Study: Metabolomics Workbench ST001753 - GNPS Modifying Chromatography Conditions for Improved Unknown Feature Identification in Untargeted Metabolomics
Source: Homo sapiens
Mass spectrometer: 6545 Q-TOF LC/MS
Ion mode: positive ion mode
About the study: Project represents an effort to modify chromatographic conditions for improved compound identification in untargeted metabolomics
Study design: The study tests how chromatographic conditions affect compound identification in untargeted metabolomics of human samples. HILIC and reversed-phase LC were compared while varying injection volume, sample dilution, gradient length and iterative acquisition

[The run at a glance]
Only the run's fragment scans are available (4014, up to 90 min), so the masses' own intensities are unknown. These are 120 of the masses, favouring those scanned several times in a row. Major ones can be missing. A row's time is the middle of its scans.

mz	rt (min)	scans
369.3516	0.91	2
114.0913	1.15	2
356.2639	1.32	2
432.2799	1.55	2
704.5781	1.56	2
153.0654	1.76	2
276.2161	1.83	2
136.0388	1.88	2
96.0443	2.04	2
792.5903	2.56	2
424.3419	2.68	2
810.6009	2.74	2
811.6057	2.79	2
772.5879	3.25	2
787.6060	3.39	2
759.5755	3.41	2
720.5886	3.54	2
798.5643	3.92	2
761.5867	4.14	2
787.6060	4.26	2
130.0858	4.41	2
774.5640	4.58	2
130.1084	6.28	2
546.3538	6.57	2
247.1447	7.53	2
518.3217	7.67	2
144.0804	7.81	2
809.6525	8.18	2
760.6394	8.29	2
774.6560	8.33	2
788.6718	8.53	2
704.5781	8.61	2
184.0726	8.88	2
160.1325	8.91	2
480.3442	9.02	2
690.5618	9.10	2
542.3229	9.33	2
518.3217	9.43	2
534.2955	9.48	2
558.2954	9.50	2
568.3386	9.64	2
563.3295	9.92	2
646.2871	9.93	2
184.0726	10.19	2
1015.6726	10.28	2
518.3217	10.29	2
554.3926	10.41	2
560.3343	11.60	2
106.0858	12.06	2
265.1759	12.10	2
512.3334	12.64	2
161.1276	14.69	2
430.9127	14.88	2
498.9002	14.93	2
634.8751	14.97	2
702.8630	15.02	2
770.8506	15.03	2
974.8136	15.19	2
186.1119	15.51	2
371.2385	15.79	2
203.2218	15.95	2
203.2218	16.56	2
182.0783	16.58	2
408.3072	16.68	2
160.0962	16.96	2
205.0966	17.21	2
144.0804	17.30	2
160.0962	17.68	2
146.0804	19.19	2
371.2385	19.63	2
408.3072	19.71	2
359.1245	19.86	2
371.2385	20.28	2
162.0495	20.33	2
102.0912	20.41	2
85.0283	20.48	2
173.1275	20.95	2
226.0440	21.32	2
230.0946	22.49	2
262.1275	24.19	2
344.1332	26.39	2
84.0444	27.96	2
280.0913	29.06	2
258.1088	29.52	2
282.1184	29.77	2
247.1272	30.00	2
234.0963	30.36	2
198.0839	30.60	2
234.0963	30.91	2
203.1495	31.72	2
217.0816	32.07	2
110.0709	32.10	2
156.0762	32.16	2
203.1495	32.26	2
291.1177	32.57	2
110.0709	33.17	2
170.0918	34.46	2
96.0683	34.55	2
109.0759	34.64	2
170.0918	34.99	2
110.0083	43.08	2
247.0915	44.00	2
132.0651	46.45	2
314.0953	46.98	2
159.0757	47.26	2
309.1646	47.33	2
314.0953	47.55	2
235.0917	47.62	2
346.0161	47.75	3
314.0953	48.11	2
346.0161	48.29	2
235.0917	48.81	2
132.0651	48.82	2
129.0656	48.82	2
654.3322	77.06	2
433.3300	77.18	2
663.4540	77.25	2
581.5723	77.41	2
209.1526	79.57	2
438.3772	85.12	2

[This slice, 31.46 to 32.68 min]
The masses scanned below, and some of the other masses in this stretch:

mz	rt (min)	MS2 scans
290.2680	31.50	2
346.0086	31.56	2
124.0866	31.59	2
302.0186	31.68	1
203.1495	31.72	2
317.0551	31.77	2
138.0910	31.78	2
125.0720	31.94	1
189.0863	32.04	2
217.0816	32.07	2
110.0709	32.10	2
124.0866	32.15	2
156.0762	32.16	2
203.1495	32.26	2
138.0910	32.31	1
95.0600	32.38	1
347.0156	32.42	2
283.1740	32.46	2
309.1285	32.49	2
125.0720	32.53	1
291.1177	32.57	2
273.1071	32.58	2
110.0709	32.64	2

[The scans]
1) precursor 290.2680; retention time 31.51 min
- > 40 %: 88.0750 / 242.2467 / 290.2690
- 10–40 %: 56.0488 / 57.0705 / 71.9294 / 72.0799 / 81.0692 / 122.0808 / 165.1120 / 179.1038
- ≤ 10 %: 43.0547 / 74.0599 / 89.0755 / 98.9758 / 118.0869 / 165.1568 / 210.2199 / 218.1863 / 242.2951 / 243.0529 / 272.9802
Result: Composition C16H36NO3+; not identified further.
Structure candidates for C16H35NO3 [M+H]+, most likely first:
N,N-bis(2-hydroxyethyl)dodecan-1-amine oxide, CCCCCCCCCCCC[N+]([O-])(CCO)CCO (0.52)
not listed (0.48)
Annotated peaks:
290.2690: C16H36NO3+ (precursor)
242.2467: C15H32NO+ (loss of CH4O2)
122.0808: C4H12NO3+
118.0869: C5H12NO2+
88.0750: C4H10NO+
81.0692: C6H9+
74.0599: C3H8NO+
72.0799: C4H10N+
57.0705: C4H9+
56.0488: C3H6N+
43.0547: C3H7+

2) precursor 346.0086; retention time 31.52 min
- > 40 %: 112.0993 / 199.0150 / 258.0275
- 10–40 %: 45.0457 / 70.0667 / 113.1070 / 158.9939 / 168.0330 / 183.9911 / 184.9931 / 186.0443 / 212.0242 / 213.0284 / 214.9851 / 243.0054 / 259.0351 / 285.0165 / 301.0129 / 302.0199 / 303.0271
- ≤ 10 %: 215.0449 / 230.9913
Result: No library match. Formula: undetermined. Losses from the precursor: CO2 to 302.0199. Small ions: 113.1070 C6H13N2+.

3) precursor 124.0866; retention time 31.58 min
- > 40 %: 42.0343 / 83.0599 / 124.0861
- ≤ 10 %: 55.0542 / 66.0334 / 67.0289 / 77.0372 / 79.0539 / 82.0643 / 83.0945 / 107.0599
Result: Composition C6H10N3+; not identified further.
Annotated peaks:
124.0861: C6H10N3+ (precursor)
107.0599: C6H7N2+ (loss of NH3)
83.0599: C4H7N2+ (loss of C2H3N)
82.0643: C5H8N+ (loss of CH2N2)
67.0289: C3H3N2+ (loss of C3H7N)
66.0334: C4H4N+ (loss of C2H6N2)
55.0542: C4H7+ (loss of C2H3N3)
42.0343: C2H4N+ (loss of C4H6N2)

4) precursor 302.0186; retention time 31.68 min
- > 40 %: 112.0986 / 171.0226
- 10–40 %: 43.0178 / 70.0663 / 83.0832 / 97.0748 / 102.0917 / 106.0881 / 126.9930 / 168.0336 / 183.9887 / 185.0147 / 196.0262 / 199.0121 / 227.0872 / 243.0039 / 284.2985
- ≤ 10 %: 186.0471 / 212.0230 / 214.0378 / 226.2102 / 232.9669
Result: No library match. Formula: undetermined. Small ions: 43.0178 C2H3O+.

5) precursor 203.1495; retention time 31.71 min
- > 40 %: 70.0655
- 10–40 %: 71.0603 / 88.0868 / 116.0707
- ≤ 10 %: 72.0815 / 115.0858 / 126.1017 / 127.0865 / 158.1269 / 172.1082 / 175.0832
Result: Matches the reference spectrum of Symmetric dimethylarginine. Formula C8H18N4O2, ion [M+H]+, structure CNC(=NC)NCCCC(N)C(=O)O. The spectrum does not separate it from N,N-dimethylarginine (CN(C)C(=N)NCCCC(N)C(=O)O).
Annotated peaks:
172.1082: C7H14N3O2+ (loss of CH5N)
126.1017: C6H12N3+ (loss of C2H7NO2)
116.0707: C5H10NO2+ (loss of C3H9N3)
115.0858: C5H11N2O+ (loss of C3H8N2O)
88.0868: C3H10N3+
72.0815: C4H10N+
71.0603: C3H7N2+
70.0655: C4H8N+

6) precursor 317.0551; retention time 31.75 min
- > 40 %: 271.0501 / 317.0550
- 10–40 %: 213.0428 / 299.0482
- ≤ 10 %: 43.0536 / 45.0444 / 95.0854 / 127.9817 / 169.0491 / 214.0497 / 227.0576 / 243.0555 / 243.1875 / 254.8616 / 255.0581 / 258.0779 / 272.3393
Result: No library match. Ranked ion formulas (unconfirmed): C13H14N2NaO4S+ 0.10. Losses from the precursor: CH2O2 to 271.0501.

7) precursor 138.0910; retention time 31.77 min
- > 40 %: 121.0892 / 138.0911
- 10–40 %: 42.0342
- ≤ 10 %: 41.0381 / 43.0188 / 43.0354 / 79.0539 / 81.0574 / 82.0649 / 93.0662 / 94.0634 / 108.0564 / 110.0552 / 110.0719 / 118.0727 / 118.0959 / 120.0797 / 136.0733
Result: Ion C8H12NO+, likely [M+H]+ of C8H11NO; structure open.
Structure candidates for C8H11NO [M+H]+, most likely first:
ON=C1CCC2=C1CCC2 (0.08)
C=CC1=C(C=NO)CCC1 (0.04)
not listed (0.88)
Annotated peaks:
138.0911: C8H12NO+ (precursor)
121.0892: C8H11N+•
120.0797: C8H10N+ (loss of H2O)
108.0564: C7H8O+•
82.0649: C5H8N+ (loss of C3H4O)
79.0539: C6H7+ (loss of C2H5NO)
42.0342: C2H4N+ (loss of C6H8O)
41.0381: C3H5+ (loss of C5H7NO)

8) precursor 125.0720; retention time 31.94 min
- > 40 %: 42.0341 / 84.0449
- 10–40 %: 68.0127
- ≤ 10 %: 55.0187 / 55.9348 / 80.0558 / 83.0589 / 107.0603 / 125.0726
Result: Composition C6H9N2O+; not identified further.
Annotated peaks:
107.0603: C6H7N2+ (loss of H2O)
84.0449: C4H6NO+ (loss of C2H3N)
68.0127: C3H2NO+ (loss of C3H7N)
55.0187: C3H3O+ (loss of C3H6N2)
42.0341: C2H4N+ (loss of C4H5NO)

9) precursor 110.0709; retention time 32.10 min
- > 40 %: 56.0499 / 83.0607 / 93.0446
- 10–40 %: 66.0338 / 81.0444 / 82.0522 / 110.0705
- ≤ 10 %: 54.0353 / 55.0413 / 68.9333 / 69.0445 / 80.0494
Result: Composition C5H8N3+; not identified further. May be an in-source fragment.
Annotated peaks:
110.0705: C5H8N3+ (precursor)
93.0446: C5H5N2+ (loss of NH3)
83.0607: C4H7N2+ (loss of HCN)
81.0444: C4H5N2+ (loss of CH3N)
66.0338: C4H4N+ (loss of CH4N2)
56.0499: C3H6N+ (loss of C2H2N2)

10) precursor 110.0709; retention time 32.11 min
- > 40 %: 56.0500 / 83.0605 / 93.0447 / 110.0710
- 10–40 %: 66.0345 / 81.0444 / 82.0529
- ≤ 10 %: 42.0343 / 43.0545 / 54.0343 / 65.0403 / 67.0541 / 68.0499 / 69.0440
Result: Composition C5H8N3+; not identified further. May be an in-source fragment.
Annotated peaks:
110.0710: C5H8N3+ (precursor)
93.0447: C5H5N2+ (loss of NH3)
83.0605: C4H7N2+ (loss of HCN)
81.0444: C4H5N2+ (loss of CH3N)
69.0440: C3H5N2+ (loss of C2H3N)
68.0499: C4H6N+ (loss of CH2N2)
66.0345: C4H4N+ (loss of CH4N2)
56.0500: C3H6N+ (loss of C2H2N2)
42.0343: C2H4N+ (loss of C3H4N2)

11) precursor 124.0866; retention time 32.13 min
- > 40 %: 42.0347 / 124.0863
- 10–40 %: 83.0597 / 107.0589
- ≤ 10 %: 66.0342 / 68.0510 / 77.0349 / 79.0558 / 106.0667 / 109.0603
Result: Composition C6H10N3+; not identified further.
Annotated peaks:
124.0863: C6H10N3+ (precursor)
83.0597: C4H7N2+ (loss of C2H3N)
66.0342: C4H4N+ (loss of C2H6N2)
42.0347: C2H4N+ (loss of C4H6N2)

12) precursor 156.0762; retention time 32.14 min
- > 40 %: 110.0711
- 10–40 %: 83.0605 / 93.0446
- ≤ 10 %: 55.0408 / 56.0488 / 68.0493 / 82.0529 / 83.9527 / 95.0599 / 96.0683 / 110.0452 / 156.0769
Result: C6H9N3O2, seen as [M+H]+. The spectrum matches histidine, NC(Cc1cnc[nH]1)C(=O)O (MSI level 2). Class: Carboxylic acids and derivatives.
Annotated peaks:
156.0769: C6H10N3O2+ (precursor)
110.0711: C5H8N3+ histidine immonium
95.0599: C5H7N2+ (loss of CH3NO2)
93.0446: C5H5N2+ (loss of CH5NO2)
83.0605: C4H7N2+ (loss of C2H3NO2)
68.0493: C4H6N+ (loss of C2H4N2O2)
56.0488: C3H6N+

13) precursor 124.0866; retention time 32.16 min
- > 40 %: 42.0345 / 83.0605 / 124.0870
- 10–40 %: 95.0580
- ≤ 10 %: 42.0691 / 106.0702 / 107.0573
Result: Composition C6H10N3+; not identified further.
Annotated peaks:
124.0870: C6H10N3+ (precursor)
83.0605: C4H7N2+ (loss of C2H3N)
42.0345: C2H4N+ (loss of C4H6N2)

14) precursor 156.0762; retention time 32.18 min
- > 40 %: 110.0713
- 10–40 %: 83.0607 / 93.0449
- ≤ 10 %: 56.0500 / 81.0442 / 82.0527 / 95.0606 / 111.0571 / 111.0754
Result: [M+H]+, C6H9N3O2, O=C(O)C(N)Cc1cnc[nH]1, histidine [level 2]. Class: Carboxylic acids and derivatives.
Annotated peaks:
110.0713: C5H8N3+ histidine immonium
95.0606: C5H7N2+ (loss of CH3NO2)
93.0449: C5H5N2+ (loss of CH5NO2)
83.0607: C4H7N2+ (loss of C2H3NO2)
81.0442: C4H5N2+ (loss of C2H5NO2)
56.0500: C3H6N+

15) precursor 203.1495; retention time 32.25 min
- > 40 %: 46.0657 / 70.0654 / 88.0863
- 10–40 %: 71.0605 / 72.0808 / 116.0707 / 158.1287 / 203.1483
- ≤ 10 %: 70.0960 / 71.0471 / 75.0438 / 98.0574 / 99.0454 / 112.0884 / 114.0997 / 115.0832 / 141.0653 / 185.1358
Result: Ion C8H19N4O2+, likely [M+H]+ of C8H18N4O2; structure open. Class: Carboxylic acids and derivatives.
Annotated peaks:
203.1483: C8H19N4O2+ (precursor)
158.1287: C7H16N3O+ (loss of CH3NO)
116.0707: C5H10NO2+ (loss of C3H9N3)
88.0863: C3H10N3+
72.0808: C4H10N+
71.0605: C3H7N2+
70.0654: C4H8N+
46.0657: C2H8N+

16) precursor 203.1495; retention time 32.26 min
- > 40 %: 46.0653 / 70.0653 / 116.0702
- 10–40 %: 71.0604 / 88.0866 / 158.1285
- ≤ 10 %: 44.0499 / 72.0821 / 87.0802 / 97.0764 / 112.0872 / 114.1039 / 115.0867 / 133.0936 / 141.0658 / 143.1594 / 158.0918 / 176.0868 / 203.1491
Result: Ion C8H19N4O2+, likely [M+H]+ of C8H18N4O2; structure open. Class: Carboxylic acids and derivatives.
Annotated peaks:
203.1491: C8H19N4O2+ (precursor)
158.1285: C7H16N3O+ (loss of CH3NO)
158.0918: C6H12N3O2+ (loss of C2H7N)
116.0702: C5H10NO2+ (loss of C3H9N3)
88.0866: C3H10N3+
71.0604: C3H7N2+
70.0653: C4H8N+
46.0653: C2H8N+

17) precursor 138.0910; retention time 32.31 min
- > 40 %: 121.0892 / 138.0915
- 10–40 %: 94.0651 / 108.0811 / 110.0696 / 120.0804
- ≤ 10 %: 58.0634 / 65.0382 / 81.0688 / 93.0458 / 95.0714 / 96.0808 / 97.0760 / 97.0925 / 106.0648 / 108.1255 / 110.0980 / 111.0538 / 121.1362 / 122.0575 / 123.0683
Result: Ion C8H12NO+, likely [M+H]+ of C8H11NO; structure open.
Structure candidates for C8H11NO [M+H]+, most likely first:
N,N-Dimethylaniline N-oxide, C[N+](C)([O-])c1ccccc1 (0.09)
N-methyl-N-(2-methylphenyl)hydroxylamine, Cc1ccccc1N(C)O (0.03)
not listed (0.88)
Annotated peaks:
138.0915: C8H12NO+ (precursor)
123.0683: C7H9NO+•
121.0892: C8H11N+•
120.0804: C8H10N+ (loss of H2O)
108.0811: C7H10N+ (loss of CH2O)
106.0648: C7H8N+ (loss of CH4O)
96.0808: C6H10N+ (loss of C2H2O)
94.0651: C6H8N+ (loss of C2H4O)
81.0688: C6H9+ (loss of C2H3NO)
65.0382: C5H5+ (loss of C3H7NO)

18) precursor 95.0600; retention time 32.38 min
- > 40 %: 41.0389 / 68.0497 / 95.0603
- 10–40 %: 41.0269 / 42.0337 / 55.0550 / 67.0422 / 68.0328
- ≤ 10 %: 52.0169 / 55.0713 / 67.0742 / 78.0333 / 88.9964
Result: Ion C5H7N2+, likely [M+H]+ of C5H6N2; structure open.
Annotated peaks:
95.0603: C5H7N2+ (precursor)
78.0333: C5H4N+ (loss of NH3)
68.0497: C4H6N+ (loss of HCN)
55.0550: C4H7+ (loss of CN2)
42.0337: C2H4N+ (loss of C3H3N)
41.0389: C3H5+ (loss of C2H2N2)

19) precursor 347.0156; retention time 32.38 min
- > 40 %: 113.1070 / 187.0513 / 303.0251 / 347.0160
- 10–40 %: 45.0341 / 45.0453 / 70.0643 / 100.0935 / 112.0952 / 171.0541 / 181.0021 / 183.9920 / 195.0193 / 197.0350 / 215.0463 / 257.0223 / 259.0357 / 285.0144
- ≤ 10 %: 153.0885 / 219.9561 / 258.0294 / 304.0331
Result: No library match. Formula: undetermined. Losses from the precursor: CO2 to 303.0251. Small ions: 113.1070 C6H13N2+, 70.0643 C4H8N+, 45.0341 C2H5O+.

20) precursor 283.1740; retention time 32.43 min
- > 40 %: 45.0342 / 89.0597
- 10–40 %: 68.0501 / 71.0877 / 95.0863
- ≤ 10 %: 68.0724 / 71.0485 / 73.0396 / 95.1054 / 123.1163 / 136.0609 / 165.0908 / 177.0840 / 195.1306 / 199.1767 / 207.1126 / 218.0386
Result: Hexaethylene glycol, OCCOCCOCCOCCOCCOCCO; C12H26O7, [M+H]+. No standard was run. Class: Organooxygen compounds.
Structure candidates for C12H26O7 [M+H]+, most likely first:
Hexaethylene glycol, OCCOCCOCCOCCOCCOCCO (0.90)
not listed (0.10)
Annotated peaks:
165.0908: C10H13O2+
123.1163: C9H15+
95.0863: C7H11+
89.0597: C4H9O2+
71.0485: C4H7O+
45.0342: C2H5O+

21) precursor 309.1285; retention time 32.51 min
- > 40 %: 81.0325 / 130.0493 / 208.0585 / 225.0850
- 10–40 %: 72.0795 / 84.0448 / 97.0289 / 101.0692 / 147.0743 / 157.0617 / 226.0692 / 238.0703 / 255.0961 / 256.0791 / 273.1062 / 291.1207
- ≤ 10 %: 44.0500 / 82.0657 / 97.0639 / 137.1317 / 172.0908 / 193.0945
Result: Composition C11H21N2O8+; not identified further. Class: Carboxylic acids and derivatives.
Annotated peaks:
273.1062: C11H17N2O6+ (loss of 2 H2O)
255.0961: C11H15N2O5+ (loss of 3 H2O)
238.0703: C11H12NO5+
226.0692: C10H12NO5+
137.1317: C10H17+
130.0493: C5H8NO3+
97.0639: C6H9O+
97.0289: C5H5O2+
84.0448: C4H6NO+
82.0657: C5H8N+
81.0325: C5H5O+
44.0500: C2H6N+

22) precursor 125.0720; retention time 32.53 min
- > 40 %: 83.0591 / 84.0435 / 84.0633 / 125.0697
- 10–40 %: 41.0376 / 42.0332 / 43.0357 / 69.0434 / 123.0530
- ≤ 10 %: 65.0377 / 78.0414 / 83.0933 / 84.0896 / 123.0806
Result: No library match. Formula: undetermined. Small ions: 65.0377 C5H5+, 42.0332 C2H4N+.

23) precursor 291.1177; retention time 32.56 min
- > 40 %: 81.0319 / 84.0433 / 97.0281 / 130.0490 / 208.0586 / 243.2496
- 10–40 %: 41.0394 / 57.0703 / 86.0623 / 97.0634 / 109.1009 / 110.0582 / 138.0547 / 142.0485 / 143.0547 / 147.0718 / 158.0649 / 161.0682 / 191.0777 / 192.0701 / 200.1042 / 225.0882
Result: Ion formula probably C11H19N2O7+.
Annotated peaks:
138.0547: C7H8NO2+
130.0490: C5H8NO3+
109.1009: C8H13+
97.0281: C5H5O2+
84.0433: C4H6NO+
57.0703: C4H9+
41.0394: C3H5+

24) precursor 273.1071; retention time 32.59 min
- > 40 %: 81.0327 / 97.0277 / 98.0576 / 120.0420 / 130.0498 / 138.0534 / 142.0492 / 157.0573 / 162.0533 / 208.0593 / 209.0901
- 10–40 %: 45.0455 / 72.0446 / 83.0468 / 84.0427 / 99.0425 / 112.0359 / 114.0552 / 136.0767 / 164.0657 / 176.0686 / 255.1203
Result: Ion formula probably C11H17N2O6+.
Annotated peaks:
208.0593: C10H10NO4+
142.0492: C6H8NO3+
130.0498: C5H8NO3+
114.0552: C5H8NO2+
97.0277: C5H5O2+
81.0327: C5H5O+
72.0446: C3H6NO+

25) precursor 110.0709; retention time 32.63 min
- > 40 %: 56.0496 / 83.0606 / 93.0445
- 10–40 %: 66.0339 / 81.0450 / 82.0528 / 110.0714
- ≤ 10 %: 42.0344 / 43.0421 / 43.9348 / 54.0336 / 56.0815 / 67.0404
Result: Ion C5H8N3+, likely [M+H]+ of C5H7N3; structure open.
Annotated peaks:
110.0714: C5H8N3+ (precursor)
93.0445: C5H5N2+ (loss of NH3)
83.0606: C4H7N2+ (loss of HCN)
81.0450: C4H5N2+ (loss of CH3N)
66.0339: C4H4N+ (loss of CH4N2)
56.0496: C3H6N+ (loss of C2H2N2)

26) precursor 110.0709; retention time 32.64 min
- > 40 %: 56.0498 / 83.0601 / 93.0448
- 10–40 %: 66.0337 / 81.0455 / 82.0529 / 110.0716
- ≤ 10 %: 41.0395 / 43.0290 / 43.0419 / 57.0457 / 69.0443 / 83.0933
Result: Composition C5H8N3+; not identified further. May be an in-source fragment.
Annotated peaks:
110.0716: C5H8N3+ (precursor)
93.0448: C5H5N2+ (loss of NH3)
83.0601: C4H7N2+ (loss of HCN)
81.0455: C4H5N2+ (loss of CH3N)
69.0443: C3H5N2+ (loss of C2H3N)
66.0337: C4H4N+ (loss of CH4N2)
56.0498: C3H6N+ (loss of C2H2N2)
41.0395: C3H5+ (loss of C2H3N3)

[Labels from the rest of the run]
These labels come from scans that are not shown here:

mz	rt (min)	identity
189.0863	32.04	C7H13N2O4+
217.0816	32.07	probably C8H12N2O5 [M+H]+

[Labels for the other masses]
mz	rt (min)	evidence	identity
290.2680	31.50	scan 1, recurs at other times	C16H36NO3+ (perhaps background, or a peak's tail)
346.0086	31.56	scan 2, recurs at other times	unknown (perhaps background, or a peak's tail)
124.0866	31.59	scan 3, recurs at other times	C6H10N3+ (perhaps background, or a peak's tail)
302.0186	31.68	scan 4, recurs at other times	unknown (perhaps background, or a peak's tail)
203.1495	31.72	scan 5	putatively Symmetric dimethylarginine or an isomer, C8H18N4O2 [M+H]+
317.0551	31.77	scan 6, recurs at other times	unknown (perhaps background, or a peak's tail)
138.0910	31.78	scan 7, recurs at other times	probably C8H11NO [M+H]+ (perhaps background, or a peak's tail)
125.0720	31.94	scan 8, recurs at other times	C6H9N2O+ (perhaps background, or a peak's tail)
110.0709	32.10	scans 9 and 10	C5H8N3+
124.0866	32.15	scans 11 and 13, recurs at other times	C6H10N3+ (perhaps background, or a peak's tail)
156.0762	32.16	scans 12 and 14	putatively histidine, C6H9N3O2 [M+H]+
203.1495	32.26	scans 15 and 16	probably C8H18N4O2 [M+H]+
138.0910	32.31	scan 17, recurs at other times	probably C8H11NO [M+H]+ (perhaps background, or a peak's tail)
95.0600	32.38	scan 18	probably C5H6N2 [M+H]+
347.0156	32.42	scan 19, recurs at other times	unknown (perhaps background, or a peak's tail)
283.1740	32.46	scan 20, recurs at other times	Hexaethylene glycol, C12H26O7 [M+H]+, usually a lab contaminant (perhaps background, or a peak's tail)
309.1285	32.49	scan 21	C11H21N2O8+
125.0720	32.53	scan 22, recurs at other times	unknown (perhaps background, or a peak's tail)
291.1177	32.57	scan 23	tentatively C11H19N2O7+
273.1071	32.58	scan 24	tentatively C11H17N2O6+
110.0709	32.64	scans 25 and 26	probably C5H7N3 [M+H]+